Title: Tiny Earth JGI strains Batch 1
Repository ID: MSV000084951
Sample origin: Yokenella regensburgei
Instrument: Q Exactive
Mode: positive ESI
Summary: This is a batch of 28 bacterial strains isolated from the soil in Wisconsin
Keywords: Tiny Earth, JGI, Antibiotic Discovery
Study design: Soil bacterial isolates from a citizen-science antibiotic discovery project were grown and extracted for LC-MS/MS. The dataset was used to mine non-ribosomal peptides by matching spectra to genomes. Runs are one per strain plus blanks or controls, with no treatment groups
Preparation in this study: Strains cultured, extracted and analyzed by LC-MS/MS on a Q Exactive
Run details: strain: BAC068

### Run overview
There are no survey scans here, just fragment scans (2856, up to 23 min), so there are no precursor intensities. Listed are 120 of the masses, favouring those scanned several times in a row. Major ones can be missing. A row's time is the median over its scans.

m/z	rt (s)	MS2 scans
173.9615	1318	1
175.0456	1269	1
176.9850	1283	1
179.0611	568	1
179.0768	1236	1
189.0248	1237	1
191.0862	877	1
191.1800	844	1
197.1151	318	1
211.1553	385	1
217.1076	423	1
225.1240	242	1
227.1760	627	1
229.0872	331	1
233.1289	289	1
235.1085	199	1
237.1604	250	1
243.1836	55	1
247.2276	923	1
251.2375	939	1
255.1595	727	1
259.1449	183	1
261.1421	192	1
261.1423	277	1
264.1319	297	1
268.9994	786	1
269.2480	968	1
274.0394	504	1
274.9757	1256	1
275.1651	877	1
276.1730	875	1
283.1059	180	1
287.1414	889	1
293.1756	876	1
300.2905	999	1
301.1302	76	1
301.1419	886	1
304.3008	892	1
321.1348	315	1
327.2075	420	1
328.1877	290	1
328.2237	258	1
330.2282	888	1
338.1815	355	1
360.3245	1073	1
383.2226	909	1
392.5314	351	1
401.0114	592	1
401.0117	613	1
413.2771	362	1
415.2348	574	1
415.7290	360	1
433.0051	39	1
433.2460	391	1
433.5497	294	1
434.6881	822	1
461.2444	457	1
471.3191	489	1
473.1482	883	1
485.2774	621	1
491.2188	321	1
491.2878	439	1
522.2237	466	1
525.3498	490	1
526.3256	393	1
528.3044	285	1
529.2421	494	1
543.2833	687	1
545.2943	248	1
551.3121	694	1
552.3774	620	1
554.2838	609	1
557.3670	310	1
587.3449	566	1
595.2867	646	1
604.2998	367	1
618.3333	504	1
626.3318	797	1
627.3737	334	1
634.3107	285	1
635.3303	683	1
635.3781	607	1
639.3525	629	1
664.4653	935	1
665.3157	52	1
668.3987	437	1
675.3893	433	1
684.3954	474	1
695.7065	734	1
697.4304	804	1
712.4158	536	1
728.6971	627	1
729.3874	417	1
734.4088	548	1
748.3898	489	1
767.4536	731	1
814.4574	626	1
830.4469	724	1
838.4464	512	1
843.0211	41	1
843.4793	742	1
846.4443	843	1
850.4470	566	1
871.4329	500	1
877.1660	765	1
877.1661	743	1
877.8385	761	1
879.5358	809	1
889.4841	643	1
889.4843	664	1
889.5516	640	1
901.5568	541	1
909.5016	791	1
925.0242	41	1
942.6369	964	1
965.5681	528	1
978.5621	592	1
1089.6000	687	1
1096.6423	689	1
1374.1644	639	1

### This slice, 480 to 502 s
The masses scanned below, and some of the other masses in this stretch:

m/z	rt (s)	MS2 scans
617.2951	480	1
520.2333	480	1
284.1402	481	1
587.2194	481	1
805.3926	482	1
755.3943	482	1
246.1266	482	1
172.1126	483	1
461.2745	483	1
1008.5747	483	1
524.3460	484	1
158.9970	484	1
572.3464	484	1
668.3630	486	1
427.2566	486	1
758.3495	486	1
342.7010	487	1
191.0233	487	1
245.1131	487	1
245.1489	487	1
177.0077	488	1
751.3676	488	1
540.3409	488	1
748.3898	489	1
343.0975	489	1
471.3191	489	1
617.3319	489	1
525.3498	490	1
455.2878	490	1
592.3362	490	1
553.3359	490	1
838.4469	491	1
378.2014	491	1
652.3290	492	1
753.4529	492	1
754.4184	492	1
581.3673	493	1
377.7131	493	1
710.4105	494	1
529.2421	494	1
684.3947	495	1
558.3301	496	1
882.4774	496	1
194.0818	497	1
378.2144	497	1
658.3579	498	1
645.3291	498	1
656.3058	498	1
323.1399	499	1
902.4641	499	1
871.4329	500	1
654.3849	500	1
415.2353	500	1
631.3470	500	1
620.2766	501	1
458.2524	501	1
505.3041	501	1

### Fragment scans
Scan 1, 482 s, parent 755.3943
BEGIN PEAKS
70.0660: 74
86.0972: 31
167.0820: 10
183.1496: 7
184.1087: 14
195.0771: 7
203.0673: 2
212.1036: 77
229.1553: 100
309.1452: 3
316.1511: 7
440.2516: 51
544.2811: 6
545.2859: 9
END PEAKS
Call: C33H55N8O12+; most likely C33H54N8O12 as [M+H]+. No structure assigned.
Annotated peaks:
  70.0660: C4H8N+
  86.0972: C5H12N+
  167.0820: C8H11N2O2+
  183.1496: C10H19N2O+
  184.1087: C8H14N3O2+
  195.0771: C9H11N2O3+
  212.1036: C9H14N3O3+
  229.1553: C11H21N2O3+
  316.1511: C13H22N3O6+
  545.2859: C25H37N8O6+

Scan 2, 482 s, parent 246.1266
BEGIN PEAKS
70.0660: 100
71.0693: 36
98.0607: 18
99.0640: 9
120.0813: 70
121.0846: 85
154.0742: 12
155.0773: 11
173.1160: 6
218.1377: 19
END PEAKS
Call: By mass alone: 120.0813 C8H10N+, 98.0607 C5H8NO+. Often a marker: 120.0813 (phenylalanine immonium); isomers are possible.

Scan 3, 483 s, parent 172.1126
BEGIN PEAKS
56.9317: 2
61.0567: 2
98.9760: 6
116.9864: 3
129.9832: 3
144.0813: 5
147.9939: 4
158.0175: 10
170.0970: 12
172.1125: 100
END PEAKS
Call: Ion formula probably C12H14N+.

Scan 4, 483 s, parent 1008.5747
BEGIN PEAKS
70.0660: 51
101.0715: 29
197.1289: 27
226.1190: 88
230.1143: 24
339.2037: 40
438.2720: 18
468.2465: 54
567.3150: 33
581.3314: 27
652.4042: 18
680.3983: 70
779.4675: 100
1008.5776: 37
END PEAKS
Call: Tentatively CCC(C)C(NC(=O)C(CCC(=O)O)NC(=O)C(CC(C)C)NC(=O)C(CCC(N)=O)NC(=O)C1CCCN1C(=O)C(N)C(C)C)C(=O)NC(C(=O)N1CCCC1C(=O)NC(CC(N)=O)C(=O)O)C(C)C or a related isomer (C46H77N11O14, [M+H]+).
Annotated peaks:
  70.0660: C4H8N+
  101.0715: C4H9N2O+
  197.1289: C10H17N2O2+
  226.1190: C10H16N3O3+
  230.1143: C9H16N3O4+
  1008.5776: C46H78N11O14+ precursor

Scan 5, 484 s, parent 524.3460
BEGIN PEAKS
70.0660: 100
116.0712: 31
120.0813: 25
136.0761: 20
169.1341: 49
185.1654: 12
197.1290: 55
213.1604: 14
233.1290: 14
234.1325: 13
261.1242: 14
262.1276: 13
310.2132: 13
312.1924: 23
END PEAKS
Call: Tentatively CC(C)CC(NC(=O)C(N)C(C)C)C(=O)N1CCCC1C(=O)NC(C(=O)N1CCCC1C(=O)O)C(C)C or a related isomer (C26H45N5O6, [M+H]+).
Candidates for C26H45N5O6 [M+H]+, with the chance of each:
  CC(C)CC(NC(=O)C(N)C(C)C)C(=O)N1CCCC1C(=O)NC(C(=O)N1CCCC1C(=O)O)C(C)C 0.16
  not listed 0.84
Annotated peaks:
  70.0660: C4H8N+
  116.0712: C5H10NO2+
  120.0813: C8H10N+
  136.0761: C8H10NO+
  169.1341: C9H17N2O+
  185.1654: C10H21N2O+
  197.1290: C10H17N2O2+
  213.1604: C11H21N2O2+
  233.1290: C13H17N2O2+
  261.1242: C14H17N2O3+
  310.2132: C16H28N3O3+
  312.1924: C15H26N3O4+

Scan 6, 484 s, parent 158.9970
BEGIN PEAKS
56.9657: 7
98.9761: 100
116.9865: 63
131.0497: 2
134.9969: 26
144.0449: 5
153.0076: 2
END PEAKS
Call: Reads as inorganic or metal-containing ion.

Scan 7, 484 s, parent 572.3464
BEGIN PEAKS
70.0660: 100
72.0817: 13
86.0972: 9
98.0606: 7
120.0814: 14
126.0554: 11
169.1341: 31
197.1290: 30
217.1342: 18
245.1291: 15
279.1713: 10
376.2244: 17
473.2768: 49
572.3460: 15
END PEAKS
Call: Tentatively CC(C)CC(NC(=O)C(Cc1ccccc1)NC(=O)C1CCCN1C(=O)C1CCCN1C(=O)C(N)C(C)C)C(=O)O or a related isomer (C30H45N5O6, [M+H]+).
Annotated peaks:
  70.0660: C4H8N+
  72.0817: C4H10N+
  86.0972: C5H12N+
  98.0606: C5H8NO+
  120.0814: C8H10N+
  126.0554: C6H8NO2+
  169.1341: C9H17N2O+
  197.1290: C10H17N2O2+
  217.1342: C13H17N2O+
  245.1291: C14H17N2O2+
  279.1713: C15H23N2O3+
  376.2244: C20H30N3O4+
  473.2768: C25H37N4O5+
  572.3460: C30H46N5O6+ precursor

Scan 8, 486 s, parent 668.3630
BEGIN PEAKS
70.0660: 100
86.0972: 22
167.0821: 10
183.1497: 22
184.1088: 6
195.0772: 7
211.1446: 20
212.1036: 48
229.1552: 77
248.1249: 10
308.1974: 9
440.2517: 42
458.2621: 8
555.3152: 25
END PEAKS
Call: C30H50N7O10+; most likely C30H49N7O10 as [M+H]+. No structure assigned.
Annotated peaks:
  70.0660: C4H8N+
  86.0972: C5H12N+
  167.0821: C8H11N2O2+
  183.1497: C10H19N2O+
  184.1088: C8H14N3O2+
  195.0772: C9H11N2O3+
  211.1446: C11H19N2O2+
  212.1036: C9H14N3O3+
  229.1552: C11H21N2O3+
  248.1249: C9H18N3O5+
  308.1974: C16H26N3O3+
  458.2621: C20H36N5O7+
  555.3152: C25H43N6O8+

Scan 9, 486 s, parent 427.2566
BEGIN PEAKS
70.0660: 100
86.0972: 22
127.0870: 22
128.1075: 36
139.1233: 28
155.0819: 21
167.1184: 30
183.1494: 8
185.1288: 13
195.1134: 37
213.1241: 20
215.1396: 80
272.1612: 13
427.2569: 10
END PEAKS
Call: C20H35N4O6+; most likely C20H34N4O6 as [M+H]+. No structure assigned.
Candidates for C20H34N4O6 [M+H]+, with the chance of each:
  CC(=O)NC(CC(C)C)C(=O)NCC(=O)N1CCCC1C(=O)NC(C(=O)O)C(C)C (in silico) 0.12
  not listed 0.88
Annotated peaks:
  70.0660: C4H8N+
  86.0972: C5H12N+
  127.0870: C6H11N2O+
  128.1075: C7H14NO+
  139.1233: C8H15N2+
  155.0819: C7H11N2O2+
  167.1184: C9H15N2O+
  183.1494: C10H19N2O+
  185.1288: C9H17N2O2+
  195.1134: C10H15N2O2+
  213.1241: C10H17N2O3+
  215.1396: C10H19N2O3+
  272.1612: C12H22N3O4+
  427.2569: C20H35N4O6+ precursor

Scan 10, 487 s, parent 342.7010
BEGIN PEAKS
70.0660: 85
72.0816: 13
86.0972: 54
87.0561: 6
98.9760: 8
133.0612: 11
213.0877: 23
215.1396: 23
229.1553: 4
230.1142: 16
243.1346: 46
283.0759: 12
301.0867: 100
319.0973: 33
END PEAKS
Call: By mass alone: 87.0561 C3H7N2O+, 86.0972 C5H12N+. Often a marker: 86.0972 (leucine or isoleucine immonium); isomers are possible.

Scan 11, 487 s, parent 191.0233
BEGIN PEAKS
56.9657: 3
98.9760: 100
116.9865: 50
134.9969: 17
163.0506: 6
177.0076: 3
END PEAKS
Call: Probably not a sample metabolite as such: calcium adduct ion, CaC5H11O5+.

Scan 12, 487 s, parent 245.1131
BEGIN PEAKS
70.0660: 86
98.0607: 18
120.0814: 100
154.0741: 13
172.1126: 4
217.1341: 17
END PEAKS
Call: Ion formula probably C10H17N2O5+. Possibly formed in the source.
Annotated peaks:
  70.0660: C4H8N+
  98.0607: C5H8NO+
  120.0814: C8H10N+
  154.0741: C7H10N2O2+•

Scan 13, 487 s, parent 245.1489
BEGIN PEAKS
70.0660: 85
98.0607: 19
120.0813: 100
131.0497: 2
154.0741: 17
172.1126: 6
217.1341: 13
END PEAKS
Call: By mass alone: 98.0607 C5H8NO+.

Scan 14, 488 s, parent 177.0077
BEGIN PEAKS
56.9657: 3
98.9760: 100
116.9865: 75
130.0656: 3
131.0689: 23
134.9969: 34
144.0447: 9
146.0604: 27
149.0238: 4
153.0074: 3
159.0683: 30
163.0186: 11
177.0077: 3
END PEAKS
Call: Probably not a sample metabolite as such: calcium adduct ion, CaC5H8NO2Na+.

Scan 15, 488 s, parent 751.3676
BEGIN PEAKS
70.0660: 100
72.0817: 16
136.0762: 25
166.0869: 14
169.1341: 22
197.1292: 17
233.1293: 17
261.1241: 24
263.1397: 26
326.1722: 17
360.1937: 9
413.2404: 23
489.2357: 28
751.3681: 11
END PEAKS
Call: Tentatively CC(C)C(NC(=O)C1CCCN1C(=O)C(N)Cc1ccc(O)cc1)C(=O)NC(CCC(=O)O)C(=O)N1CCCC1C(=O)NC(Cc1ccccc1)C(=O)O or a related isomer (C38H50N6O10, [M+H]+). Class: Carboxylic acids and derivatives.
Annotated peaks:
  70.0660: C4H8N+
  72.0817: C4H10N+
  136.0762: C8H10NO+
  166.0869: C9H12NO2+
  169.1341: C9H17N2O+
  197.1292: C10H17N2O2+
  233.1293: C13H17N2O2+
  261.1241: C14H17N2O3+
  263.1397: C14H19N2O3+
  326.1722: C15H24N3O5+
  360.1937: C19H26N3O4+
  489.2357: C24H33N4O7+
  751.3681: C38H51N6O10+ precursor

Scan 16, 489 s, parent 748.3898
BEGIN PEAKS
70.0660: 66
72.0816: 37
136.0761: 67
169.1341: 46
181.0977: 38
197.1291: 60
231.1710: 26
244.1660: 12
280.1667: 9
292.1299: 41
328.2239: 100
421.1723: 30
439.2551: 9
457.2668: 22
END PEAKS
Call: Tentatively CC(C)CC(NC(=O)C(NC(=O)C1CCCN1C(=O)C(CCC(=O)O)NC(=O)C(CCC(N)=O)NC(=O)C(N)Cc1ccc(O)cc1)C(C)C)C(=O)O or a related isomer (C35H53N7O11, [M+H]+). Class: Carboxylic acids and derivatives.
Candidates for C35H53N7O11 [M+H]+, with the chance of each:
  CC(C)CC(NC(=O)C(NC(=O)C1CCCN1C(=O)C(CCC(=O)O)NC(=O)C(CCC(N)=O)NC(=O)C(N)Cc1ccc(O)cc1)C(C)C)C(=O)O 0.37
  not listed 0.63
Annotated peaks:
  70.0660: C4H8N+
  72.0816: C4H10N+
  136.0761: C8H10NO+
  169.1341: C9H17N2O+
  181.0977: C9H13N2O2+
  197.1291: C10H17N2O2+
  231.1710: C11H23N2O3+
  244.1660: C11H22N3O3+
  280.1667: C14H22N3O3+
  292.1299: C14H18N3O4+
  328.2239: C16H30N3O4+
  439.2551: C20H39O10+

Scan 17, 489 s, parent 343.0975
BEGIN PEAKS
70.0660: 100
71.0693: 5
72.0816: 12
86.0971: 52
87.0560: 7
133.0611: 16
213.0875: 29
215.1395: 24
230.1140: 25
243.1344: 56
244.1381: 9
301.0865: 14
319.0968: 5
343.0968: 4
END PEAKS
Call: Losses from the precursor: C2H2O to 301.0865. By mass alone: 87.0560 C3H7N2O+, 86.0971 C5H12N+. Often a marker: 86.0971 (leucine or isoleucine immonium); isomers are possible.

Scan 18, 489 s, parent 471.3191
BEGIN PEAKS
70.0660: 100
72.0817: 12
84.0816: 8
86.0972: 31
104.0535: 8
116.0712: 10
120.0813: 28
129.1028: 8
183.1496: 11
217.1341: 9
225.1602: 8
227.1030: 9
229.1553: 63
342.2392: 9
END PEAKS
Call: Ion formula probably C23H43N4O6+.
Annotated peaks:
  70.0660: C4H8N+
  72.0817: C4H10N+
  84.0816: C5H10N+
  86.0972: C5H12N+
  116.0712: C5H10NO2+
  120.0813: C8H10N+
  129.1028: C6H13N2O+
  183.1496: C10H19N2O+
  217.1341: C13H17N2O+
  225.1602: C12H21N2O2+
  227.1030: C10H15N2O4+
  229.1553: C11H21N2O3+
  342.2392: C17H32N3O4+

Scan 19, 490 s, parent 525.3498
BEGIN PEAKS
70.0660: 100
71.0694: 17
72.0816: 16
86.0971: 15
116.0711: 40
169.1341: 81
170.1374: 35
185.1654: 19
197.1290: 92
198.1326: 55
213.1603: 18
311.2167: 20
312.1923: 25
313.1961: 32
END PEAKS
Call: Tentatively CC(C)CC(NC(=O)C(N)C(C)C)C(=O)N1CCCC1C(=O)NC(C(=O)N1CCCC1C(=O)O)C(C)C or a related isomer (C26H45N5O6, [M+H]+). The selected precursor is its M+1 isotope peak.

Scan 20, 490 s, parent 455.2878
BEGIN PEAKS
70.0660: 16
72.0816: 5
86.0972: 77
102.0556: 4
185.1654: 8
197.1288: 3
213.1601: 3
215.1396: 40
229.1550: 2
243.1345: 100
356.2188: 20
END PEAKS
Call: C22H39N4O6+; most likely C22H38N4O6 as [M+H]+. No structure assigned.
Candidates for C22H38N4O6 [M+H]+, with the chance of each:
  CCC(C)C1NC(=O)C(CCC(=O)O)NC(=O)C(C(C)CC)NC(=O)C(C(C)C)NC1=O (in silico) 0.05
  CCC(C)C1NC(=O)C(CCC(=O)O)NC(=O)C(C(C)C)NC(=O)C(C(C)CC)NC1=O (in silico) 0.03
  CCC(C)C1NC(=O)C(CCC(=O)O)NC(=O)C(CC(C)C)NC(=O)C(C(C)C)NC1=O (in silico) 0.03
  not listed 0.89
Annotated peaks:
  70.0660: C4H8N+
  72.0816: C4H10N+
  86.0972: C5H12N+
  102.0556: C4H8NO2+
  185.1654: C10H21N2O+
  215.1396: C10H19N2O3+
  243.1345: C11H19N2O4+
  356.2188: C17H30N3O5+

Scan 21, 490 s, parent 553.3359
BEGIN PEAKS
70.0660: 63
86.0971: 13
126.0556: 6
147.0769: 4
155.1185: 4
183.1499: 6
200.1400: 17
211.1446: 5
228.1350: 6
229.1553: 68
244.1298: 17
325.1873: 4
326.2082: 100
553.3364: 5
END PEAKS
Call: Tentatively CCC(C)C(NC(=O)C(N)CC(N)=O)C(=O)N1CCCC1C(=O)N1CCCC1C(=O)NC(CC(C)C)C(=O)O or a related isomer (C26H44N6O7, [M+H]+).
Candidates for C26H44N6O7 [M+H]+, with the chance of each:
  CCC(C)C(NC(=O)C(N)CC(N)=O)C(=O)N1CCCC1C(=O)N1CCCC1C(=O)NC(CC(C)C)C(=O)O 0.14
  not listed 0.86
Annotated peaks:
  70.0660: C4H8N+
  86.0971: C5H12N+
  126.0556: C6H8NO2+
  147.0769: C5H11N2O3+
  183.1499: C10H19N2O+
  200.1400: C9H18N3O2+
  211.1446: C11H19N2O2+
  228.1350: C10H18N3O3+
  229.1553: C11H21N2O3+
  244.1298: C10H18N3O4+
  325.1873: C15H25N4O4+
  326.2082: C16H28N3O4+
  553.3364: C26H45N6O7+ precursor

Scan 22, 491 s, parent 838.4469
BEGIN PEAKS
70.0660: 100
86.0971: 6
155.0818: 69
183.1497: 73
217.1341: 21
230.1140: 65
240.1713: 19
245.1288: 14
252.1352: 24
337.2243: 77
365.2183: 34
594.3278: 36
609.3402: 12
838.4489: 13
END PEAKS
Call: Tentatively CCC(C)C(NC(=O)C1CCCN1C(=O)CNC(=O)C1CCCN1C(=O)C(Cc1ccccc1)NC(=O)C1CCCN1)C(=O)N1CCCC1C(=O)NC(CC(N)=O)C(=O)O or a related isomer (C41H59N9O10, [M+H]+).
Candidates for C41H59N9O10 [M+H]+, with the chance of each:
  CCC(C)C(NC(=O)C1CCCN1C(=O)CNC(=O)C1CCCN1C(=O)C(Cc1ccccc1)NC(=O)C1CCCN1)C(=O)N1CCCC1C(=O)NC(CC(N)=O)C(=O)O 0.42
  CC(C)CC(NC(=O)C1CCCN1C(=O)CNC(=O)C1CCCN1C(=O)C(Cc1ccccc1)NC(=O)C1CCCN1)C(=O)N1CCCC1C(=O)NC(CC(N)=O)C(=O)O (in silico) 0.03
  not listed 0.55
Annotated peaks:
  70.0660: C4H8N+
  86.0971: C5H12N+
  155.0818: C7H11N2O2+
  183.1497: C10H19N2O+
  217.1341: C13H17N2O+
  230.1140: C9H16N3O4+
  240.1713: C12H22N3O2+
  245.1288: C14H17N2O2+
  252.1352: C12H18N3O3+
  365.2183: C17H33O8+
  838.4489: C41H60N9O10+ precursor

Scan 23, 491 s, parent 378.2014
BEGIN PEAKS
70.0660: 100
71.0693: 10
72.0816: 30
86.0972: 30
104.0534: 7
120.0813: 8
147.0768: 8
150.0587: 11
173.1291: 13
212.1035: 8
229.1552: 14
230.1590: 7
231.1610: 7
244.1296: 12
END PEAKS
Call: By mass alone: 173.1291 C8H17N2O2+, 147.0768 C5H11N2O3+, 120.0813 C8H10N+, 86.0972 C5H12N+. Often a marker: 86.0972 (leucine or isoleucine immonium); isomers are possible.

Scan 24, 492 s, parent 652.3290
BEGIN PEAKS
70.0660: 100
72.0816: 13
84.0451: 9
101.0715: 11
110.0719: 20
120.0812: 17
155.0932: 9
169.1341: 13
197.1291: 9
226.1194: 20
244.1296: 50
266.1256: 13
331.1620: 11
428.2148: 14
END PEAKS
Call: By mass alone: 169.1341 C9H17N2O+, 155.0932 C6H11N4O+, 120.0812 C8H10N+, 110.0719 C5H8N3+, 101.0715 C4H9N2O+, 84.0451 C4H6NO+. Often a marker: 120.0812 (phenylalanine immonium), 110.0719 (histidine immonium); isomers are possible.

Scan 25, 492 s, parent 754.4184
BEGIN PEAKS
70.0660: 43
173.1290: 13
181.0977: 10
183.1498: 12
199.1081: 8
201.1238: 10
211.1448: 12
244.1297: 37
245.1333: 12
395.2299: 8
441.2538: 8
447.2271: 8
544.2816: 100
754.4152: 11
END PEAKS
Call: C35H60N7O9S+; most likely C35H59N7O9S as [M+H]+. No structure assigned.
Candidates for C35H59N7O9S [M+H]+, with the chance of each:
  CCC(C)C(NC(=O)C1CCCN1)C(=O)N1CCCC1C(=O)N1CCCC1C(=O)NC(C(=O)NC(C(=O)NC(CCSC)C(=O)O)C(C)C)C(C)O (in silico) 0.11
  not listed 0.89
Annotated peaks:
  70.0660: C4H8N+
  173.1290: C8H17N2O2+
  181.0977: C9H13N2O2+
  183.1498: C10H19N2O+
  199.1081: C9H15N2O3+
  201.1238: C9H17N2O3+
  211.1448: C11H19N2O2+
  244.1297: C10H18N3O4+
  754.4152: C35H60N7O9S+ precursor

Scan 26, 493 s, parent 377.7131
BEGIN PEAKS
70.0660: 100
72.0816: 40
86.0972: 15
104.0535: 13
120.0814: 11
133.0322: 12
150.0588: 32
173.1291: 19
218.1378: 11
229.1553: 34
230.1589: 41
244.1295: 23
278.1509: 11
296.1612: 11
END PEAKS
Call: By mass alone: 173.1291 C8H17N2O2+, 120.0814 C8H10N+, 86.0972 C5H12N+. Often a marker: 86.0972 (leucine or isoleucine immonium); isomers are possible.

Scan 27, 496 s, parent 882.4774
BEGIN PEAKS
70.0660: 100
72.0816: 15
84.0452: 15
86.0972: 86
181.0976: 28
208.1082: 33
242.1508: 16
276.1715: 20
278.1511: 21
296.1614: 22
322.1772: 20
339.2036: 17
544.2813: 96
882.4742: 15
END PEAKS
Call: By mass alone: 86.0972 C5H12N+, 84.0452 C4H6NO+. Often a marker: 86.0972 (leucine or isoleucine immonium), 84.0452 (glutamate or glutamine fragment); isomers are possible.

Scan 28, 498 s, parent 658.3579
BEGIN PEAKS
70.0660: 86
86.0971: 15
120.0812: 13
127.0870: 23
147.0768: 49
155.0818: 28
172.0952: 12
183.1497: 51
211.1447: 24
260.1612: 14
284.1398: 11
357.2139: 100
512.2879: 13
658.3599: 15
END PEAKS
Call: C32H48N7O8+; most likely C32H47N7O8 as [M+H]+. No structure assigned.
Annotated peaks:
  70.0660: C4H8N+
  86.0971: C5H12N+
  120.0812: C8H10N+
  127.0870: C6H11N2O+
  147.0768: C5H11N2O3+
  155.0818: C7H11N2O2+
  183.1497: C10H19N2O+
  211.1447: C11H19N2O2+
  260.1612: C11H22N3O4+
  284.1398: C16H18N3O2+
  357.2139: C16H29N4O5+
  512.2879: C27H38N5O5+
  658.3599: C32H48N7O8+ precursor

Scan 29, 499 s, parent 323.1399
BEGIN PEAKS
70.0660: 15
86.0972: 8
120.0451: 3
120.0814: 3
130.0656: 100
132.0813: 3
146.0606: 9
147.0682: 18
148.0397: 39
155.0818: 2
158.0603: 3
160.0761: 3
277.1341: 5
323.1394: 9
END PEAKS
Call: [M+H]+ of C19H18N2O3, probably Indole-3-acetyl-L-phenylalanine, O=C(Cc1c[nH]c2ccccc12)NC(Cc1ccccc1)C(=O)O.
Candidates for C19H18N2O3 [M+H]+, with the chance of each:
  Indole-3-acetyl-L-phenylalanine, O=C(Cc1c[nH]c2ccccc12)NC(Cc1ccccc1)C(=O)O 0.70
  not listed 0.30
Annotated peaks:
  70.0660: C4H8N+
  86.0972: C5H12N+
  130.0656: C9H8N+ indolylmethyl (quinolinium)
  146.0606: C9H8NO+
  147.0682: C9H9NO+•
  148.0397: C8H6NO2+
  277.1341: C18H17N2O+
  323.1394: C19H19N2O3+ precursor

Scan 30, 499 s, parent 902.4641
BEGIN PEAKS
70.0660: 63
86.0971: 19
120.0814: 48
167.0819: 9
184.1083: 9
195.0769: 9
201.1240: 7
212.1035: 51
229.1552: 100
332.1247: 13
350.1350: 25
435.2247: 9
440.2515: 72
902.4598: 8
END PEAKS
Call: Tentatively CCC(C)C(NC(=O)C1CCCN1C(=O)C(CC(N)=O)NC(=O)C1CCCN1C(=O)C(NC(=O)C(CC(=O)O)NC(=O)C(CO)NC(=O)C(N)Cc1ccccc1)C(C)CC)C(=O)O or a related isomer (C42H63N9O13, [M+H]+).
Candidates for C42H63N9O13 [M+H]+, with the chance of each:
  CCC(C)C(NC(=O)C1CCCN1C(=O)C(CC(N)=O)NC(=O)C1CCCN1C(=O)C(NC(=O)C(CC(=O)O)NC(=O)C(CO)NC(=O)C(N)Cc1ccccc1)C(C)CC)C(=O)O 0.28
  CCC(C)C(NC(=O)C(CC(=O)O)NC(=O)C(CO)NC(=O)C(N)Cc1ccccc1)C(=O)N1CCCC1C(=O)NC(CC(N)=O)C(=O)N1CCCC1C(=O)NC(CC(C)C)C(=O)O (in silico) 0.03
  not listed 0.69
Annotated peaks:
  70.0660: C4H8N+
  86.0971: C5H12N+
  120.0814: C8H10N+
  167.0819: C8H11N2O2+
  184.1083: C8H14N3O2+
  195.0769: C9H11N2O3+
  201.1240: C9H17N2O3+
  212.1035: C9H14N3O3+
  229.1552: C11H21N2O3+
  332.1247: C16H18N3O5+
  902.4598: C42H64N9O13+ precursor

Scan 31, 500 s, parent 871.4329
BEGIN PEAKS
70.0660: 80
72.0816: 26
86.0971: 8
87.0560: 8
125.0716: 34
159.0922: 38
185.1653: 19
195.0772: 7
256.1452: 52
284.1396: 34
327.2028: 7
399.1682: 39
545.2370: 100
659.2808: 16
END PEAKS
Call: C40H59N10O12+; most likely C40H58N10O12 as [M+H]+. No structure assigned.
Annotated peaks:
  70.0660: C4H8N+
  72.0816: C4H10N+
  86.0971: C5H12N+
  87.0560: C3H7N2O+
  125.0716: C6H9N2O+
  159.0922: C10H11N2+
  185.1653: C10H21N2O+
  195.0772: C9H11N2O3+
  256.1452: C15H18N3O+
  284.1396: C16H18N3O2+
  327.2028: C14H31O8+
  659.2808: C29H39N8O10+

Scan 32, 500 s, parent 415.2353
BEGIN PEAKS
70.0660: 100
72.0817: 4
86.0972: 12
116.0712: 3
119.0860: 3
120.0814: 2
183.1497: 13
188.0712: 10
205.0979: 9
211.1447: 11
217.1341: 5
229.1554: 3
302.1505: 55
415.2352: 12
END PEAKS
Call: C22H31N4O4+; most likely C22H30N4O4 as [M+H]+. No structure assigned. Class: Carboxylic acids and derivatives.
Candidates for C22H30N4O4 [M+H]+, with the chance of each:
  CC(C)CC(N)C(=O)N1CCCC1C(=O)NC(Cc1c[nH]c2ccccc12)C(=O)O 0.17
  CCC(C)C(N)C(=O)N1CCCC1C(=O)NC(Cc1c[nH]c2ccccc12)C(=O)O 0.06
  not listed 0.77
Annotated peaks:
  70.0660: C4H8N+
  86.0972: C5H12N+
  183.1497: C10H19N2O+
  188.0712: C11H10NO2+
  205.0979: C11H13N2O2+
  211.1447: C11H19N2O2+
  217.1341: C13H17N2O+
  302.1505: C16H20N3O3+
  415.2352: C22H31N4O4+ precursor

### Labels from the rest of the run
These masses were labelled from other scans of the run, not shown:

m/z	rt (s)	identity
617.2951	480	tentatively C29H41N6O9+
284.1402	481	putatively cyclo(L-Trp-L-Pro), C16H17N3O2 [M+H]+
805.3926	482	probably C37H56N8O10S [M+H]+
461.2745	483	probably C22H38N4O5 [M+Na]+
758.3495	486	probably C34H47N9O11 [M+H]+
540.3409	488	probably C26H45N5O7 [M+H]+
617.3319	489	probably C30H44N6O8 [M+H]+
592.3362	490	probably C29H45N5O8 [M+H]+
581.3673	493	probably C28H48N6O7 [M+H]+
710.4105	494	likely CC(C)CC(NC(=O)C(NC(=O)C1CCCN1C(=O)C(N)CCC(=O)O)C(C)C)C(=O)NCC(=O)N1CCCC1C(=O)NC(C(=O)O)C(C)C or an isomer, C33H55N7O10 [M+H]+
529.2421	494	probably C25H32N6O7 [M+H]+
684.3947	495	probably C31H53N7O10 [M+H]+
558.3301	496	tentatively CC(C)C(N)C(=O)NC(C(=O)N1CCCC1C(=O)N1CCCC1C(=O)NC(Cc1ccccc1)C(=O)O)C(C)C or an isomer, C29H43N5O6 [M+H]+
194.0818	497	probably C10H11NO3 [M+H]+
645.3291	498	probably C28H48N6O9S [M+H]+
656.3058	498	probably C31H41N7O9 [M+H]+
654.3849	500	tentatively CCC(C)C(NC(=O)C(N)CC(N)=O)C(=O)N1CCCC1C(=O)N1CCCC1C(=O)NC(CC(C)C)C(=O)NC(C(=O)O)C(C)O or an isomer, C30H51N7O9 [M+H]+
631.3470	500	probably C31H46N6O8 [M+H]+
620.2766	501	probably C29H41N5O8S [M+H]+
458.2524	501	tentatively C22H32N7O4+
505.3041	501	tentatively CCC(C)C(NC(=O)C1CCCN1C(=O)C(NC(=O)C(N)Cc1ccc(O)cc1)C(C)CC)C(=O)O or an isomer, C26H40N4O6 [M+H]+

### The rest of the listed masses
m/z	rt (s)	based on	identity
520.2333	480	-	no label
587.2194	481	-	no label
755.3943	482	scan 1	probably C33H54N8O12 [M+H]+
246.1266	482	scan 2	no label
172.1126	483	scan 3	tentatively C12H14N+
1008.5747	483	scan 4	tentatively CCC(C)C(NC(=O)C(CCC(=O)O)NC(=O)C(CC(C)C)NC(=O)C(CCC(N)=O)NC(=O)C1CCCN1C(=O)C(N)C(C)C)C(=O)NC(C(=O)N1CCCC1C(=O)NC(CC(N)=O)C(=O)O)C(C)C or an isomer, C46H77N11O14 [M+H]+
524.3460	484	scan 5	tentatively CC(C)CC(NC(=O)C(N)C(C)C)C(=O)N1CCCC1C(=O)NC(C(=O)N1CCCC1C(=O)O)C(C)C or an isomer, C26H45N5O6 [M+H]+
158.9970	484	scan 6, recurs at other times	probably an inorganic or metal-containing ion (perhaps background, or a peak's tail)
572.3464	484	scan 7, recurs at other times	tentatively CC(C)CC(NC(=O)C(Cc1ccccc1)NC(=O)C1CCCN1C(=O)C1CCCN1C(=O)C(N)C(C)C)C(=O)O or an isomer, C30H45N5O6 [M+H]+ (perhaps background, or a peak's tail)
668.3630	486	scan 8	probably C30H49N7O10 [M+H]+
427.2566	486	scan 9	probably C20H34N4O6 [M+H]+
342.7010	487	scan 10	no label
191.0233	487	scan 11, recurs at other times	probably a calcium adduct ion (perhaps background, or a peak's tail)
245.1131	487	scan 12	tentatively C10H17N2O5+
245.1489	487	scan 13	no label
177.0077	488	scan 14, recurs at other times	probably a calcium adduct ion (perhaps background, or a peak's tail)
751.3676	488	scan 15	tentatively CC(C)C(NC(=O)C1CCCN1C(=O)C(N)Cc1ccc(O)cc1)C(=O)NC(CCC(=O)O)C(=O)N1CCCC1C(=O)NC(Cc1ccccc1)C(=O)O or an isomer, C38H50N6O10 [M+H]+
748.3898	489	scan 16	tentatively CC(C)CC(NC(=O)C(NC(=O)C1CCCN1C(=O)C(CCC(=O)O)NC(=O)C(CCC(N)=O)NC(=O)C(N)Cc1ccc(O)cc1)C(C)C)C(=O)O or an isomer, C35H53N7O11 [M+H]+
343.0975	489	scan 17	no label
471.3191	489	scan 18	tentatively C23H43N4O6+
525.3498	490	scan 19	perhaps an isotope peak of C26H46N5O6+
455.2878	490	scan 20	probably C22H38N4O6 [M+H]+
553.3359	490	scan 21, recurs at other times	tentatively CCC(C)C(NC(=O)C(N)CC(N)=O)C(=O)N1CCCC1C(=O)N1CCCC1C(=O)NC(CC(C)C)C(=O)O or an isomer, C26H44N6O7 [M+H]+ (perhaps background, or a peak's tail)
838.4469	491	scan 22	tentatively CCC(C)C(NC(=O)C1CCCN1C(=O)CNC(=O)C1CCCN1C(=O)C(Cc1ccccc1)NC(=O)C1CCCN1)C(=O)N1CCCC1C(=O)NC(CC(N)=O)C(=O)O or an isomer, C41H59N9O10 [M+H]+
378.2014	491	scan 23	no label
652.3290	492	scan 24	no label
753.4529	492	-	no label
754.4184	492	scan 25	probably C35H59N7O9S [M+H]+
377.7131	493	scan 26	no label
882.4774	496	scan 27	no label
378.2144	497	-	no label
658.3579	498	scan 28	probably C32H47N7O8 [M+H]+
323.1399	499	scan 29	likely Indole-3-acetyl-L-phenylalanine, C19H18N2O3 [M+H]+
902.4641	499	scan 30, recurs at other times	tentatively CCC(C)C(NC(=O)C1CCCN1C(=O)C(CC(N)=O)NC(=O)C1CCCN1C(=O)C(NC(=O)C(CC(=O)O)NC(=O)C(CO)NC(=O)C(N)Cc1ccccc1)C(C)CC)C(=O)O or an isomer, C42H63N9O13 [M+H]+ (perhaps background, or a peak's tail)
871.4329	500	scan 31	probably C40H58N10O12 [M+H]+
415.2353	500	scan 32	probably C22H30N4O4 [M+H]+